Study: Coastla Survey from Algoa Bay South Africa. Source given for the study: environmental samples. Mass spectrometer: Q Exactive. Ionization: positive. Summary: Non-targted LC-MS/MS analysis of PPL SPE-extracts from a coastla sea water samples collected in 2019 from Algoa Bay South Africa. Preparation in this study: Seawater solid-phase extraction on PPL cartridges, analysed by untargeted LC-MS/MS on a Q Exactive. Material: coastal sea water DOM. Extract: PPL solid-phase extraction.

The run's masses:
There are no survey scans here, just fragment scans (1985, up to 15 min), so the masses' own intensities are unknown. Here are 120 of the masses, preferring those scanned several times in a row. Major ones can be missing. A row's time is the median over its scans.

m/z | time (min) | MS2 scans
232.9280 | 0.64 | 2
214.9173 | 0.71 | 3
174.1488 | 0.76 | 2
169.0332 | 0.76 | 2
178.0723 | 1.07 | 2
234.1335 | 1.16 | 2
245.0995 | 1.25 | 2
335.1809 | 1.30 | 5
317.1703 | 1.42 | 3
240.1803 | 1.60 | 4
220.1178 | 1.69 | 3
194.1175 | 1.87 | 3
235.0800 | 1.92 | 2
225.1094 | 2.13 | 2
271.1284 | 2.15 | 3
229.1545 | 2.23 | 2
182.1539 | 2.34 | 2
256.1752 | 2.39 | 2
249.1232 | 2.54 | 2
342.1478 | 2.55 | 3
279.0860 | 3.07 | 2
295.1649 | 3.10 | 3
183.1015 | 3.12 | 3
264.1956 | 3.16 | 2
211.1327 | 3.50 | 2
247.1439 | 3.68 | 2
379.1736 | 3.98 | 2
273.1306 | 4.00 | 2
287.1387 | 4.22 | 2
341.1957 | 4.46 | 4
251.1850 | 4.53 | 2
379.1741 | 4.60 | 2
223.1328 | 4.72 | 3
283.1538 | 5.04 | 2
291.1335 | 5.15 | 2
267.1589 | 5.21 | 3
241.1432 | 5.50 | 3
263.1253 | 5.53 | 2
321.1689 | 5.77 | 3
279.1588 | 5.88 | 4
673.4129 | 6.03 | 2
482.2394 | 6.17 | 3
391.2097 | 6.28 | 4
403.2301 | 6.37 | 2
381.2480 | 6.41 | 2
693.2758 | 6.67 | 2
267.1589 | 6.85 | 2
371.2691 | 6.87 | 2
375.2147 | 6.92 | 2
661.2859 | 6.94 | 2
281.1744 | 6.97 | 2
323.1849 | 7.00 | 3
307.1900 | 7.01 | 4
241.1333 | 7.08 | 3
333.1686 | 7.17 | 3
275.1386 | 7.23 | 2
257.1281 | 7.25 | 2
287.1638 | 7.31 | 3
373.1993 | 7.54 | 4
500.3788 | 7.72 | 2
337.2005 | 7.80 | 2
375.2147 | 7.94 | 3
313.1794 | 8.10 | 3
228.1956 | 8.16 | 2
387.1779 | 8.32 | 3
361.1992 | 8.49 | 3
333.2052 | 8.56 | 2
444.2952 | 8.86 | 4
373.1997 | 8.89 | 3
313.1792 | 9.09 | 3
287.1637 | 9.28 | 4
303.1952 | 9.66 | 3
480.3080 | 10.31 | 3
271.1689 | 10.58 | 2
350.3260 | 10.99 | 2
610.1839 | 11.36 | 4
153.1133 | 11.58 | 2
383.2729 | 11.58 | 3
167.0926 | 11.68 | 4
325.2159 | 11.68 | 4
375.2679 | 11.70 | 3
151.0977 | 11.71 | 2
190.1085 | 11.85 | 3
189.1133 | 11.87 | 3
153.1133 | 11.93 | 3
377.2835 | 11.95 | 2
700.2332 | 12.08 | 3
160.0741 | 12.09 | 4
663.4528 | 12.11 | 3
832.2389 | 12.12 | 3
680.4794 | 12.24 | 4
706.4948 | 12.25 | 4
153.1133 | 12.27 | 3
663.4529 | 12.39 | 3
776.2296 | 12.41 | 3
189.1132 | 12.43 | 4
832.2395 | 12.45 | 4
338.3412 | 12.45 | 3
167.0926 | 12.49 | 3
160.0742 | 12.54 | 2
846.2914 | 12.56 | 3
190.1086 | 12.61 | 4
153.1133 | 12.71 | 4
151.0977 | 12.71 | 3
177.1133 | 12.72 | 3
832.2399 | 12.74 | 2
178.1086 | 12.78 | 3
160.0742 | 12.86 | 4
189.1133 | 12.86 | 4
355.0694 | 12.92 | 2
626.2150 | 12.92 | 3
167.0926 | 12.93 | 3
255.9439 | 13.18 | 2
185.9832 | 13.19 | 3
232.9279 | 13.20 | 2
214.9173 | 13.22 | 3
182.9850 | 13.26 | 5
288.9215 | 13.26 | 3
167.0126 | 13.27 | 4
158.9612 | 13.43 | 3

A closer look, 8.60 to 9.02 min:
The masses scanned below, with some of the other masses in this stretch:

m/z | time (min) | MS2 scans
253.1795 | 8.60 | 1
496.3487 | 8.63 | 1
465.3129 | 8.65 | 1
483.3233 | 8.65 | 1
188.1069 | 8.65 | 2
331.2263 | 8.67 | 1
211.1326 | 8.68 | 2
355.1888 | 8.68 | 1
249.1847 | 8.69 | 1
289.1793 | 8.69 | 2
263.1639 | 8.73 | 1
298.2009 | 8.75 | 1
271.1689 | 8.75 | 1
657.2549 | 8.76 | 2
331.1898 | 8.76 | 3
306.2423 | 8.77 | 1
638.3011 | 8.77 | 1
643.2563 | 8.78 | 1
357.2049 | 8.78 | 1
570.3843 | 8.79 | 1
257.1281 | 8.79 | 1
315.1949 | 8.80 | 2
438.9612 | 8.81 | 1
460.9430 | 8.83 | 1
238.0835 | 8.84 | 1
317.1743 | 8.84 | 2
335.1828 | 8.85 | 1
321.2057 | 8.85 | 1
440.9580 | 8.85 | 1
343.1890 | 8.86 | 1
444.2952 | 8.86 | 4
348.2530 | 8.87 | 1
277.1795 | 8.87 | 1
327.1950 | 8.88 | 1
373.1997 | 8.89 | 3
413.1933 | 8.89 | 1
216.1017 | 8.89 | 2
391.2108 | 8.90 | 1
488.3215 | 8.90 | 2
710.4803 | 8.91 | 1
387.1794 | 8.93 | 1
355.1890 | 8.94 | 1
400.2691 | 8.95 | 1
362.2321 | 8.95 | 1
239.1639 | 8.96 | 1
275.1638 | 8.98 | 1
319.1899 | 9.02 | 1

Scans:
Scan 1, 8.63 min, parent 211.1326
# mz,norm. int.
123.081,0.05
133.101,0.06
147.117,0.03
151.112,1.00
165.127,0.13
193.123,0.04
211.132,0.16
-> C12H19O3+; most likely C12H18O3 as [M+H]+. No structure assigned. Confidence 0.92.
Fragment ions:
- 211.132 precursor
- 193.123 C12H17O2+ (loss of H2O)
- 165.127 C11H17O+ (loss of CH2O2)
- 151.112 C10H15O+ (loss of C2H4O2)
- 133.101 C10H13+ (loss of C2H6O3)
- 123.081 C8H11O+ (loss of C4H8O2)
Ranked candidates for C12H18O3 [M+H]+:
- Jasmonic acid, CCC=CCC1C(=O)CCC1CC(=O)O (0.18)
- CCCc1oc(CCC(=O)O)c(C)c1C (in silico) (0.09)
- none of these (0.73)

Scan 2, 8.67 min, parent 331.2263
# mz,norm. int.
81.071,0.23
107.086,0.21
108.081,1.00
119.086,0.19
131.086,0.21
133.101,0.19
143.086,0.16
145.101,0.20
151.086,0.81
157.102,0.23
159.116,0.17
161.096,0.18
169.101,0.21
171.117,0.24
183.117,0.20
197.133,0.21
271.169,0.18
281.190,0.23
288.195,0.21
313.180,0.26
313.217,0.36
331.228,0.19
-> Ion formula C21H31O3+; adduct and structure open. Confidence 0.95.
Fragment ions:
- 331.228 precursor
- 313.217 C21H29O2+ (loss of H2O)
- 281.190 C20H25O+
- 271.169 C18H23O2+ (loss of C3H8O)
- 197.133 C15H17+
- 183.117 C14H15+
- 171.117 C13H15+
- 169.101 C13H13+
- 161.096 C11H13O+
- 159.116 C12H15+
- 157.102 C12H13+
- 145.101 C11H13+
- 143.086 C11H11+
- 133.101 C10H13+
- 131.086 C10H11+
- 119.086 C9H11+
- 107.086 C8H11+
- 81.071 C6H9+

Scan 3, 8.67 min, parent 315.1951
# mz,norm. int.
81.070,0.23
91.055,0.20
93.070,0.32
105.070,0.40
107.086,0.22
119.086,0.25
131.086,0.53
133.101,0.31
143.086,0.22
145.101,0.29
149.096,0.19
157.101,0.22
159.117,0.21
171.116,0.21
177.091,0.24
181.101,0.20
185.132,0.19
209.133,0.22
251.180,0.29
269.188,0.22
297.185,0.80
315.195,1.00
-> Level 3: related to the [M+H-H2O]+ ion of Gitoxigenin, CC12CCC(O)CC1CCC1C2CCC2(C)C(C3=CC(=O)OC3)C(O)CC12O, with -C3H6O (-58.0419 Da). 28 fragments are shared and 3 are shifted. Ion formula C20H27O3+. Treat the relationship as a lead only.
Fragment ions:
- 315.195 precursor
- 297.185 C20H25O2+ (loss of H2O)
- 251.180 C19H23+ (loss of CH2O2 + H2O)
- 209.133 C16H17+
- 185.132 C14H17+
- 181.101 C14H13+
- 177.091 C11H13O2+
- 171.116 C13H15+
- 159.117 C12H15+
- 157.101 C12H13+
- 145.101 C11H13+
- 143.086 C11H11+
- 133.101 C10H13+
- 131.086 C10H11+
- 119.086 C9H11+
- 107.086 C8H11+
- 105.070 C8H9+
- 93.070 C7H9+
- 91.055 C7H7+
- 81.070 C6H9+

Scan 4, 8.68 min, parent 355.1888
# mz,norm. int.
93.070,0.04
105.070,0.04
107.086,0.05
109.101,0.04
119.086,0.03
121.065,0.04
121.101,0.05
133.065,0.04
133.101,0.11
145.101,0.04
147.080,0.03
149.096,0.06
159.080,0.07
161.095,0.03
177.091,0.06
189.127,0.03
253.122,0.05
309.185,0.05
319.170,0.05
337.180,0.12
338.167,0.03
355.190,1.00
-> Ion formula probably C20H28NaO4+. Another ion of the same compound would help confirm this. Confidence 0.80.
Fragment ions:
- 355.190 precursor
- 189.127 C13H17O+
- 177.091 C11H13O2+
- 161.095 C11H13O+
- 159.080 C11H11O+
- 149.096 C10H13O+
- 147.080 C10H11O+
- 145.101 C11H13+
- 133.101 C10H13+
- 133.065 C9H9O+
- 121.101 C9H13+
- 121.065 C8H9O+
- 119.086 C9H11+
- 109.101 C8H13+
- 107.086 C8H11+
- 105.070 C8H9+
- 93.070 C7H9+

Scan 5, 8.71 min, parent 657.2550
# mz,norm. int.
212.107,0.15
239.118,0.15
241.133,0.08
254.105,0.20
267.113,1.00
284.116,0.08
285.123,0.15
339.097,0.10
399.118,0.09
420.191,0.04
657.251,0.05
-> Ion formula probably C35H37N4O9+. Confidence 0.69.
Fragment ions:
- 657.251 precursor
- 420.191 C24H26N3O4+
- 399.118 C20H19N2O7+
- 339.097 C18H15N2O5+
- 285.123 C16H17N2O3+
- 267.113 C16H15N2O2+
- 254.105 C15H14N2O2+•
- 241.133 C15H17N2O+
- 239.118 C15H15N2O+
- 212.107 C14H14NO+

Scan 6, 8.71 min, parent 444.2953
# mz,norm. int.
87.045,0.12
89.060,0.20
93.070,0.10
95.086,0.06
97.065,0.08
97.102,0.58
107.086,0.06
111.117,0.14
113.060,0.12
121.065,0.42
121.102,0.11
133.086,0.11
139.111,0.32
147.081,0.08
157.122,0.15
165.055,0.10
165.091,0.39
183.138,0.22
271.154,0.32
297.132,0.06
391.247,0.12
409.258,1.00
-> C23H42NO7+; most likely C23H38O7 as [M+NH4]+. No structure assigned. Confidence 0.97.
Fragment ions:
- 409.258 C23H37O6+ (loss of H2O + NH3)
- 391.247 C23H35O5+ (loss of 2 H2O + NH3)
- 271.154 C14H23O5+
- 183.138 C11H19O2+
- 165.091 C10H13O2+
- 165.055 C9H9O3+
- 157.122 C9H17O2+
- 147.081 C10H11O+
- 139.111 C9H15O+
- 133.086 C6H13O3+
- 121.102 C9H13+
- 121.065 C8H9O+
- 113.060 C6H9O2+
- 111.117 C8H15+
- 107.086 C8H11+
- 97.102 C7H13+
- 97.065 C6H9O+
- 95.086 C7H11+
- 93.070 C7H9+
- 89.060 C4H9O2+
- 87.045 C4H7O2+

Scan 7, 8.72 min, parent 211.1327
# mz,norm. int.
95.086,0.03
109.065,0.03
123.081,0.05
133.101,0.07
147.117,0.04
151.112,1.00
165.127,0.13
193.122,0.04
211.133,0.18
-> C12H19O3+; most likely C12H18O3 as [M+H]+. No structure assigned. Confidence 0.92.
Fragment ions:
- 211.133 precursor
- 193.122 C12H17O2+ (loss of H2O)
- 165.127 C11H17O+ (loss of CH2O2)
- 151.112 C10H15O+ (loss of C2H4O2)
- 147.117 C11H15+ (loss of CH2O2 + H2O)
- 133.101 C10H13+ (loss of C2H6O3)
- 123.081 C8H11O+ (loss of C4H8O2)
Ranked candidates for C12H18O3 [M+H]+:
- Jasmonic acid, CCC=CCC1C(=O)CCC1CC(=O)O (0.18)
- CCCc1oc(CCC(=O)O)c(C)c1C (in silico) (0.09)
- none of these (0.73)

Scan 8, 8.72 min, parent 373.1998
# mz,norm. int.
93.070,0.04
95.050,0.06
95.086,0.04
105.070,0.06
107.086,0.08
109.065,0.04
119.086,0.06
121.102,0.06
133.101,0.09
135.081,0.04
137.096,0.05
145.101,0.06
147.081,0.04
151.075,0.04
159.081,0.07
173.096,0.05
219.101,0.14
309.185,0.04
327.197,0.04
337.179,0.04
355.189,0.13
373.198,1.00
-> Neutral losses: H2O to 355.189, 2 H2O to 337.179, CH2O2 + H2O to 309.185. Small ions: 145.101 C11H13+, 137.096 C9H13O+, 135.081 C9H11O+, 133.101 C10H13+, 121.102 C9H13+, 119.086 C9H11+, 109.065 C7H9O+, 107.086 C8H11+, 105.070 C8H9+, 95.086 C7H11+, 95.050 C6H7O+, 93.070 C7H9+.

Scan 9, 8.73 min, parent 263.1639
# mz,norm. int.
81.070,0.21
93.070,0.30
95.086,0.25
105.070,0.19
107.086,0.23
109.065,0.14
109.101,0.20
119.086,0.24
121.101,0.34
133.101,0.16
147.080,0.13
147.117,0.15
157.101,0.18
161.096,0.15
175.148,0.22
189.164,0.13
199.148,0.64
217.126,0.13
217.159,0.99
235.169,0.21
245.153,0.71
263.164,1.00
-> Ion formula C16H23O3+; adduct and structure open. Confidence 1.00.
Fragment ions:
- 263.164 precursor
- 245.153 C16H21O2+ (loss of H2O)
- 235.169 C15H23O2+ (loss of CO)
- 217.159 C15H21O+ (loss of CH2O2)
- 199.148 C15H19+ (loss of CH2O2 + H2O)
- 189.164 C14H21+ (loss of C2H2O3)
- 175.148 C13H19+ (loss of C3H4O3)
- 161.096 C11H13O+
- 157.101 C12H13+
- 147.117 C11H15+
- 147.080 C10H11O+
- 133.101 C10H13+
- 121.101 C9H13+
- 119.086 C9H11+
- 109.101 C8H13+
- 109.065 C7H9O+
- 107.086 C8H11+
- 105.070 C8H9+
- 95.086 C7H11+
- 93.070 C7H9+
- 81.070 C6H9+

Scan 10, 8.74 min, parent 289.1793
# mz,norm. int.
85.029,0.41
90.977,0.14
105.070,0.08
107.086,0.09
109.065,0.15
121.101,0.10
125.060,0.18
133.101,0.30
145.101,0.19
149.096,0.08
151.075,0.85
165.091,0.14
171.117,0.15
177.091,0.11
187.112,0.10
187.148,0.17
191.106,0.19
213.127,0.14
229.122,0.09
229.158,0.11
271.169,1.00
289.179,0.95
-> Ion formula C18H25O3+; adduct and structure open. Confidence 1.00.
Fragment ions:
- 289.179 precursor
- 271.169 C18H23O2+ (loss of H2O)
- 229.158 C16H21O+ (loss of C2H4O2)
- 229.122 C15H17O2+ (loss of C3H8O)
- 213.127 C15H17O+ (loss of C3H8O2)
- 191.106 C12H15O2+ (loss of C6H10O)
- 187.148 C14H19+
- 187.112 C13H15O+
- 177.091 C11H13O2+
- 171.117 C13H15+
- 165.091 C10H13O2+
- 151.075 C9H11O2+
- 149.096 C10H13O+
- 145.101 C11H13+
- 133.101 C10H13+
- 125.060 C7H9O2+
- 121.101 C9H13+
- 109.065 C7H9O+
- 107.086 C8H11+
- 105.070 C8H9+
- 85.029 C4H5O2+

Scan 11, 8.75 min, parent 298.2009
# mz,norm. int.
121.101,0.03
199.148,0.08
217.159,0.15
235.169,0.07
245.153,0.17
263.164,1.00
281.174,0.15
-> Level 3: related to the [M+NH4]+ ion of Isolactarorufin, CC1(C)CC2C(C1)C(C)(O)C13CC1(COC3=O)C2O, with +CH2 (+14.0157 Da). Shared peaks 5, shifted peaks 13. Formula C16H24O4, [M+NH4]+. The scaffold is a hypothesis.
Fragment ions:
- 281.174 C16H25O4+ (loss of NH3)
- 263.164 C16H23O3+ (loss of H2O + NH3)
- 245.153 C16H21O2+ (loss of 2 H2O + NH3)
- 235.169 C15H23O2+ (loss of CH5NO2)
- 217.159 C15H21O+
- 199.148 C15H19+
- 121.101 C9H13+

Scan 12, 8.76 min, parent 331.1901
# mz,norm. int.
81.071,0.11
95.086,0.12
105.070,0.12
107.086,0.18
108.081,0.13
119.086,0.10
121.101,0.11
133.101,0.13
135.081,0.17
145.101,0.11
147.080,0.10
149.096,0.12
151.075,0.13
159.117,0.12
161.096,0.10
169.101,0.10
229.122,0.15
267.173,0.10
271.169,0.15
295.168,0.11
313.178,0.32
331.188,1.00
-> Neutral losses: C2H4O2 to 271.169. Small ions: 169.101 C13H13+, 159.117 C12H15+, 149.096 C10H13O+, 145.101 C11H13+, 135.081 C9H11O+, 133.101 C10H13+, 121.101 C9H13+, 119.086 C9H11+, 108.081 C7H10N+, 107.086 C8H11+, 105.070 C8H9+, 95.086 C7H11+, 81.071 C6H9+.

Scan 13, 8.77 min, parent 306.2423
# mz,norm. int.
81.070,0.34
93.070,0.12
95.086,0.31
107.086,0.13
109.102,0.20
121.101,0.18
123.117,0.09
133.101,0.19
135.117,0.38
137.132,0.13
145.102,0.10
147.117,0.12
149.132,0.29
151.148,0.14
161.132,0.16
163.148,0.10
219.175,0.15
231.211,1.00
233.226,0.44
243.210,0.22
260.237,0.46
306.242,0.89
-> Ion formula C19H32NO2+; adduct and structure open. Confidence 1.00.
Fragment ions:
- 306.242 precursor
- 260.237 C18H30N+ (loss of CH2O2)
- 243.210 C18H27+ (loss of CH5NO2)
- 233.226 C17H29+ (loss of C2H3NO2)
- 231.211 C17H27+ (loss of C2H5NO2)
- 219.175 C15H23O+ (loss of C4H9NO)
- 163.148 C12H19+
- 161.132 C12H17+
- 151.148 C11H19+
- 149.132 C11H17+
- 147.117 C11H15+
- 145.102 C11H13+
- 137.132 C10H17+
- 135.117 C10H15+
- 133.101 C10H13+
- 123.117 C9H15+
- 121.101 C9H13+
- 109.102 C8H13+
- 107.086 C8H11+
- 95.086 C7H11+
- 93.070 C7H9+
- 81.070 C6H9+

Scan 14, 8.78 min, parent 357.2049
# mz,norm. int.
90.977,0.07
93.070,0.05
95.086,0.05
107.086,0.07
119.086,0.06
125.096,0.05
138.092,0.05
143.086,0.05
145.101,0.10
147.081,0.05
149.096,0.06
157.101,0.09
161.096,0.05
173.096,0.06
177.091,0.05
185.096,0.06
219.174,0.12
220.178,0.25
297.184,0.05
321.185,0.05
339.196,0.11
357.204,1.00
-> Neutral losses: H2O to 339.196, 2 H2O to 321.185, C2H4O2 to 297.184. Small ions: 157.101 C12H13+, 149.096 C10H13O+, 145.101 C11H13+, 143.086 C11H11+, 138.092 C8H12NO+, 125.096 C8H13O+, 119.086 C9H11+, 107.086 C8H11+, 95.086 C7H11+, 93.070 C7H9+.

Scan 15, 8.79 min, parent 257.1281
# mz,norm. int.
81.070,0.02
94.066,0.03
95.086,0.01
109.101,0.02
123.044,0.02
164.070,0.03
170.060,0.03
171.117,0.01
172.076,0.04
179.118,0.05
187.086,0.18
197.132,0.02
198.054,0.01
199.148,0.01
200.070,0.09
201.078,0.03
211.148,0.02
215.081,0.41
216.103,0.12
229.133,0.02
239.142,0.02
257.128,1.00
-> C15H16N2O2, [M+H]+: IPPD-Q or an isomer (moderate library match). CC(C)NC1=CC(=O)C(Nc2ccccc2)=CC1=O.
Fragment ions:
- 257.128 precursor
- 229.133 C14H17N2O+ (loss of CO)
- 215.081 C12H11N2O2+ (loss of C3H6)
- 200.070 C12H10NO2+ (loss of C3H7N)
- 187.086 C11H11N2O+ (loss of C4H6O)
- 172.076 C11H10NO+ (loss of C4H7NO)
- 170.060 C11H8NO+ (loss of C4H9NO)
- 164.070 C9H10NO2+ (loss of C6H7N)
- 123.044 C7H7O2+
- 94.066 C6H8N+

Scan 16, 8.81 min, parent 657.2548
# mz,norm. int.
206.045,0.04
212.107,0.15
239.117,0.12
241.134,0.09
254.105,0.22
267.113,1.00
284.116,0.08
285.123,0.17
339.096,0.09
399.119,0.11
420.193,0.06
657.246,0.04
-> Ion formula probably C35H37N4O9+. Confidence 0.69. Class: Tetrapyrroles and derivatives.
Fragment ions:
- 420.193 C24H26N3O4+
- 399.119 C20H19N2O7+
- 285.123 C16H17N2O3+
- 267.113 C16H15N2O2+
- 254.105 C15H14N2O2+•
- 241.134 C15H17N2O+
- 239.117 C15H15N2O+
- 212.107 C14H14NO+
- 206.045 C10H8NO4+

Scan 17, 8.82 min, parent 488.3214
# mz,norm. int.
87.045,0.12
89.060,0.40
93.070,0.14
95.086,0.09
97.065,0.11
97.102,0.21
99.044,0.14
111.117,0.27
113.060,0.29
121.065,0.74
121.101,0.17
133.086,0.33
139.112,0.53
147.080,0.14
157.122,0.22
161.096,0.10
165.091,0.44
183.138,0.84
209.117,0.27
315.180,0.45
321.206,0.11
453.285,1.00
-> C25H46NO8+; most likely C25H42O8 as [M+NH4]+. No structure assigned. Confidence 0.99.
Fragment ions:
- 453.285 C25H41O7+ (loss of H2O + NH3)
- 315.180 C16H27O6+
- 209.117 C12H17O3+
- 183.138 C11H19O2+
- 165.091 C10H13O2+
- 161.096 C11H13O+
- 157.122 C9H17O2+
- 147.080 C10H11O+
- 139.112 C9H15O+
- 133.086 C6H13O3+
- 121.101 C9H13+
- 121.065 C8H9O+
- 113.060 C6H9O2+
- 111.117 C8H15+
- 99.044 C5H7O2+
- 97.102 C7H13+
- 97.065 C6H9O+
- 95.086 C7H11+
- 93.070 C7H9+
- 89.060 C4H9O2+
- 87.045 C4H7O2+

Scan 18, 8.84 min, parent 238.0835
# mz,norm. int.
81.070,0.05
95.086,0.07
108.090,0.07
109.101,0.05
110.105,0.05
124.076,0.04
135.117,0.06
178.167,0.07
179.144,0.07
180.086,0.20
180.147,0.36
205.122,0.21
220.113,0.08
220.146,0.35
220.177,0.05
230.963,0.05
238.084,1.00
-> Ion formula C13H13NNaO2+; adduct and structure open. Another ion of the same compound would help confirm this.

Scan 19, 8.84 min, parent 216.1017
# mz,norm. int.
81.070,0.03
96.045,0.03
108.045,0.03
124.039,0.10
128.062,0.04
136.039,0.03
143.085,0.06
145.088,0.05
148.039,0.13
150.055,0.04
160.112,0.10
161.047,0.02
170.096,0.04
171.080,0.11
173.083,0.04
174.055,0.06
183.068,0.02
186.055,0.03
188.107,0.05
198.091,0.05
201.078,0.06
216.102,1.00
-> Ion formula C13H14NO2+; adduct and structure open. Confidence 0.99.
Fragment ions:
- 216.102 precursor
- 201.078 C12H11NO2+•
- 198.091 C13H12NO+ (loss of H2O)
- 188.107 C12H14NO+ (loss of CO)
- 186.055 C11H8NO2+ (loss of C2H6)
- 183.068 C12H9NO+•
- 174.055 C10H8NO2+ (loss of C3H6)
- 173.083 C11H11NO+•
- 171.080 C12H11O+ (loss of CH3NO)
- 170.096 C12H12N+ (loss of CH2O2)
- 161.047 C9H7NO2+•
- 160.112 C11H14N+ (loss of C2O2)
- 150.055 C8H8NO2+ (loss of C5H6)
- 148.039 C8H6NO2+ (loss of C5H8)
- 145.088 C10H11N+•
- 143.085 C11H11+ (loss of C2H3NO2)
- 136.039 C7H6NO2+ (loss of C6H8)
- 128.062 C10H8+•
- 124.039 C6H6NO2+ (loss of C7H8)
- 108.045 C6H6NO+
- 96.045 C5H6NO+
- 81.070 C6H9+

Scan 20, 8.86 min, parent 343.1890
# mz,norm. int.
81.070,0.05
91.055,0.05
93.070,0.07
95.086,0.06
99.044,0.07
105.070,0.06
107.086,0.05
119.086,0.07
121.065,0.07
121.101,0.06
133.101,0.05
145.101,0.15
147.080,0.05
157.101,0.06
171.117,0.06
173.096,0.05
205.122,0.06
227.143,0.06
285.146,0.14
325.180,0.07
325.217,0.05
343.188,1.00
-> Ion formula C19H28NaO4+; adduct and structure open. Another ion of the same compound would help confirm this. Confidence 0.95.
Fragment ions:
- 343.188 precursor
- 285.146 C16H22NaO3+ (loss of C3H6O)
- 227.143 C16H19O+
- 205.122 C13H17O2+
- 173.096 C12H13O+
- 171.117 C13H15+
- 157.101 C12H13+
- 147.080 C10H11O+
- 145.101 C11H13+
- 133.101 C10H13+
- 121.101 C9H13+
- 121.065 C8H9O+
- 119.086 C9H11+
- 107.086 C8H11+
- 105.070 C8H9+
- 99.044 C5H7O2+
- 95.086 C7H11+
- 93.070 C7H9+
- 91.055 C7H7+
- 81.070 C6H9+

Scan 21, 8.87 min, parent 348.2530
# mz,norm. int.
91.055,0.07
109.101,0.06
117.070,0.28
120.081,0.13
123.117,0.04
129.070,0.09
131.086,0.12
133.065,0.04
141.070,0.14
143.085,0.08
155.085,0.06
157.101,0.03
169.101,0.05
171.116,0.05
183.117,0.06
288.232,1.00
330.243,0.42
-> Ion formula C21H34NO3+; adduct and structure open. Confidence 0.99.
Fragment ions:
- 330.243 C21H32NO2+ (loss of H2O)
- 288.232 C19H30NO+ (loss of C2H4O2)
- 183.117 C14H15+
- 171.116 C13H15+
- 169.101 C13H13+
- 155.085 C12H11+
- 143.085 C11H11+
- 141.070 C11H9+
- 131.086 C10H11+
- 129.070 C10H9+
- 123.117 C9H15+
- 120.081 C8H10N+
- 117.070 C9H9+
- 109.101 C8H13+
- 91.055 C7H7+

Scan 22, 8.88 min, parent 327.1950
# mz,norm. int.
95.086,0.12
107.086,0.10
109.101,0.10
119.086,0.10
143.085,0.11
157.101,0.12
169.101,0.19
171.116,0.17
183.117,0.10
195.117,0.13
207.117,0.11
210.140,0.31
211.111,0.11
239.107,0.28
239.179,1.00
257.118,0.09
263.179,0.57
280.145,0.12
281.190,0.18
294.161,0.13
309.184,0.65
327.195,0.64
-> Ion formula C21H27O3+; adduct and structure open. Confidence 0.99.
Fragment ions:
- 327.195 precursor
- 281.190 C20H25O+ (loss of CH2O2)
- 263.179 C20H23+ (loss of CH2O2 + H2O)
- 257.118 C16H17O3+ (loss of C5H10)
- 239.179 C18H23+ (loss of C3H4O3)
- 239.107 C16H15O2+ (loss of C5H12O)
- 211.111 C15H15O+
- 210.140 C16H18+•
- 207.117 C16H15+
- 195.117 C15H15+
- 183.117 C14H15+
- 171.116 C13H15+
- 169.101 C13H13+
- 157.101 C12H13+
- 143.085 C11H11+
- 119.086 C9H11+
- 109.101 C8H13+
- 107.086 C8H11+
- 95.086 C7H11+

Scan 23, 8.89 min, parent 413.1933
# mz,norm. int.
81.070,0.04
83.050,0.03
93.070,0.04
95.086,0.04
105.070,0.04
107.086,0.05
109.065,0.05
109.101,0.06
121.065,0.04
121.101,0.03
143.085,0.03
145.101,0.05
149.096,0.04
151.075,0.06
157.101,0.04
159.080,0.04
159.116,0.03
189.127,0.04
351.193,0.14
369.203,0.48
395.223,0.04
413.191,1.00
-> Small ions: 145.101 C11H13+, 121.101 C9H13+, 109.101 C8H13+, 109.065 C7H9O+, 107.086 C8H11+, 105.070 C8H9+, 95.086 C7H11+, 93.070 C7H9+, 83.050 C5H7O+, 81.070 C6H9+. Candidate ion formulas, none certain: C17H34O9P+, score 0.42; C22H30NaO6+, score 0.11.

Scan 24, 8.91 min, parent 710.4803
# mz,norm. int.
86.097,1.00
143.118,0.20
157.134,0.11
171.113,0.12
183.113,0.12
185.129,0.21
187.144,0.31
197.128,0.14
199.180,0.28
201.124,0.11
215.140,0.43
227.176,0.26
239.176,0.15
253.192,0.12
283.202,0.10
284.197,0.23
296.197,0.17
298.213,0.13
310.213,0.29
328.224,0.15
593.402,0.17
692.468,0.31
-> C35H64N7O8+; most likely C35H63N7O8 as [M+H]+. No structure assigned. Confidence 0.99. Class: Carboxylic acids and derivatives.
Fragment ions:
- 593.402 C30H53N6O6+
- 328.224 C16H30N3O4+
- 310.213 C16H28N3O3+
- 298.213 C15H28N3O3+
- 296.197 C15H26N3O3+
- 284.197 C14H26N3O3+
- 283.202 C15H27N2O3+
- 253.192 C14H25N2O2+
- 239.176 C13H23N2O2+
- 227.176 C12H23N2O2+
- 215.140 C10H19N2O3+
- 201.124 C9H17N2O3+
- 199.180 C11H23N2O+
- 197.128 C10H17N2O2+
- 187.144 C9H19N2O2+
- 185.129 C9H17N2O2+
- 183.113 C9H15N2O2+
- 171.113 C8H15N2O2+
- 157.134 C8H17N2O+
- 143.118 C7H15N2O+
- 86.097 C5H12N+

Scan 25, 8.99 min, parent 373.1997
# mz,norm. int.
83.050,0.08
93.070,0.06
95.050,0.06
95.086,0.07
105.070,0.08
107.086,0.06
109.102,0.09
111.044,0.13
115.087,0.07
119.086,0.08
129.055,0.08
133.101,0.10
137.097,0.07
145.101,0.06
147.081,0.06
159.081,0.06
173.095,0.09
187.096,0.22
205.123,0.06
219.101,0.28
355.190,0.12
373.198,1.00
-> Neutral losses: H2O to 355.190. Candidate ion formulas, none certain: C22H29O5+, score 0.86. Under C22H29O5+: peaks explained: 355.190 C22H27O4+, 219.101 C13H15O3+, 205.123 C13H17O2+, 187.096 C9H15O4+, 173.095 C12H13O+, 159.081 C11H11O+, 147.081 C10H11O+, 145.101 C11H13+, 137.097 C9H13O+, 133.101 C10H13+, 129.055 C6H9O3+, 119.086 C9H11+, 111.044 C6H7O2+, 109.102 C8H13+, 107.086 C8H11+, 105.070 C8H9+, 95.086 C7H11+, 95.050 C6H7O+, 93.070 C7H9+, 83.050 C5H7O+.

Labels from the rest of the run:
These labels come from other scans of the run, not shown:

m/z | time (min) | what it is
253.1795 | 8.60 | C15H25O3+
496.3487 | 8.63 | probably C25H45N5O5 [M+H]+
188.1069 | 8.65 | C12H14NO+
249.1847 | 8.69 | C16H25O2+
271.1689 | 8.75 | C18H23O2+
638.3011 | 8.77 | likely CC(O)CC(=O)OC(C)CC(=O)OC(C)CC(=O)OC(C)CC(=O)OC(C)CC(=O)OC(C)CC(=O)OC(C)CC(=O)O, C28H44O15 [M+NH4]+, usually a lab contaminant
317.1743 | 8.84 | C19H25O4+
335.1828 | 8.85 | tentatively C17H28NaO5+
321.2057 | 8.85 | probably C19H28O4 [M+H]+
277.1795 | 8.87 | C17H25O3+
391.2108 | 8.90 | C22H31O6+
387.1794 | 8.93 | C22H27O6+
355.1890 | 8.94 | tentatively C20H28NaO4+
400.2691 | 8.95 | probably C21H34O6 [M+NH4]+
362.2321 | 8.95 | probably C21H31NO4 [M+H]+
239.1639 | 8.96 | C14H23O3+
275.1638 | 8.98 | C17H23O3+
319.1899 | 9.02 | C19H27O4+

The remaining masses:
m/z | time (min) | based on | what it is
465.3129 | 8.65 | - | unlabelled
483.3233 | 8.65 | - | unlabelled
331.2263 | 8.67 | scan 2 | C21H31O3+
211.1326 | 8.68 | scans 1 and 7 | probably C12H18O3 [M+H]+
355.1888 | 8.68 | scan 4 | tentatively C20H28NaO4+
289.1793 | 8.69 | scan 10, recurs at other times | C18H25O3+ (perhaps background, or a peak's tail)
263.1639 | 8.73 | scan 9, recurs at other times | C16H23O3+ (perhaps background, or a peak's tail)
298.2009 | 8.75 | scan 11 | probably C16H24O4 [M+NH4]+
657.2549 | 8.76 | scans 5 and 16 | tentatively C35H37N4O9+
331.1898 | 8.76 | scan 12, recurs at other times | unlabelled (perhaps background, or a peak's tail)
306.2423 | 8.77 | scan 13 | C19H32NO2+
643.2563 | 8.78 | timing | probably [M+Na]+ of the molecule that gives 638.3011 (C28H44O15), usually a lab contaminant
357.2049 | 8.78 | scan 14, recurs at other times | unlabelled (perhaps background, or a peak's tail)
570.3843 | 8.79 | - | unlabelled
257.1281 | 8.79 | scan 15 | tentatively IPPD-Q or an isomer, C15H16N2O2 [M+H]+, usually a lab contaminant
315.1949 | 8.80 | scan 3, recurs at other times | C20H27O3+ (perhaps background, or a peak's tail)
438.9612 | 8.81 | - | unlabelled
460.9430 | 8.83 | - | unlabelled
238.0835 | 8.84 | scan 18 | probably C13H13NNaO2+
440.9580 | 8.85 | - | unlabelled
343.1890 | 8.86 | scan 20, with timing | probably [M+Na]+ of the molecule that gives 321.2057 (C19H28O4)
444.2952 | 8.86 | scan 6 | probably C23H38O7 [M+NH4]+
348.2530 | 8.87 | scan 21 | C21H34NO3+
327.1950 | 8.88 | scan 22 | C21H27O3+
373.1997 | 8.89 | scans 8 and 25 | unlabelled
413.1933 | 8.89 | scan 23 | unlabelled
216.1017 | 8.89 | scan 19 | C13H14NO2+
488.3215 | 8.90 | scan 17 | probably C25H42O8 [M+NH4]+
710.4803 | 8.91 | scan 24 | probably C35H63N7O8 [M+H]+

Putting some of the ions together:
- At 8.77 min, 2 masses probably come from one molecule, likely CC(O)CC(=O)OC(C)CC(=O)OC(C)CC(=O)OC(C)CC(=O)OC(C)CC(=O)OC(C)CC(=O)OC(C)CC(=O)O (C28H44O15), usually a lab contaminant: 638.3011 [M+NH4]+ and 643.2563 [M+Na]+.
- At 8.85 min, 2 masses probably come from one molecule, C19H28O4: 321.2057 [M+H]+ and 343.1890 [M+Na]+.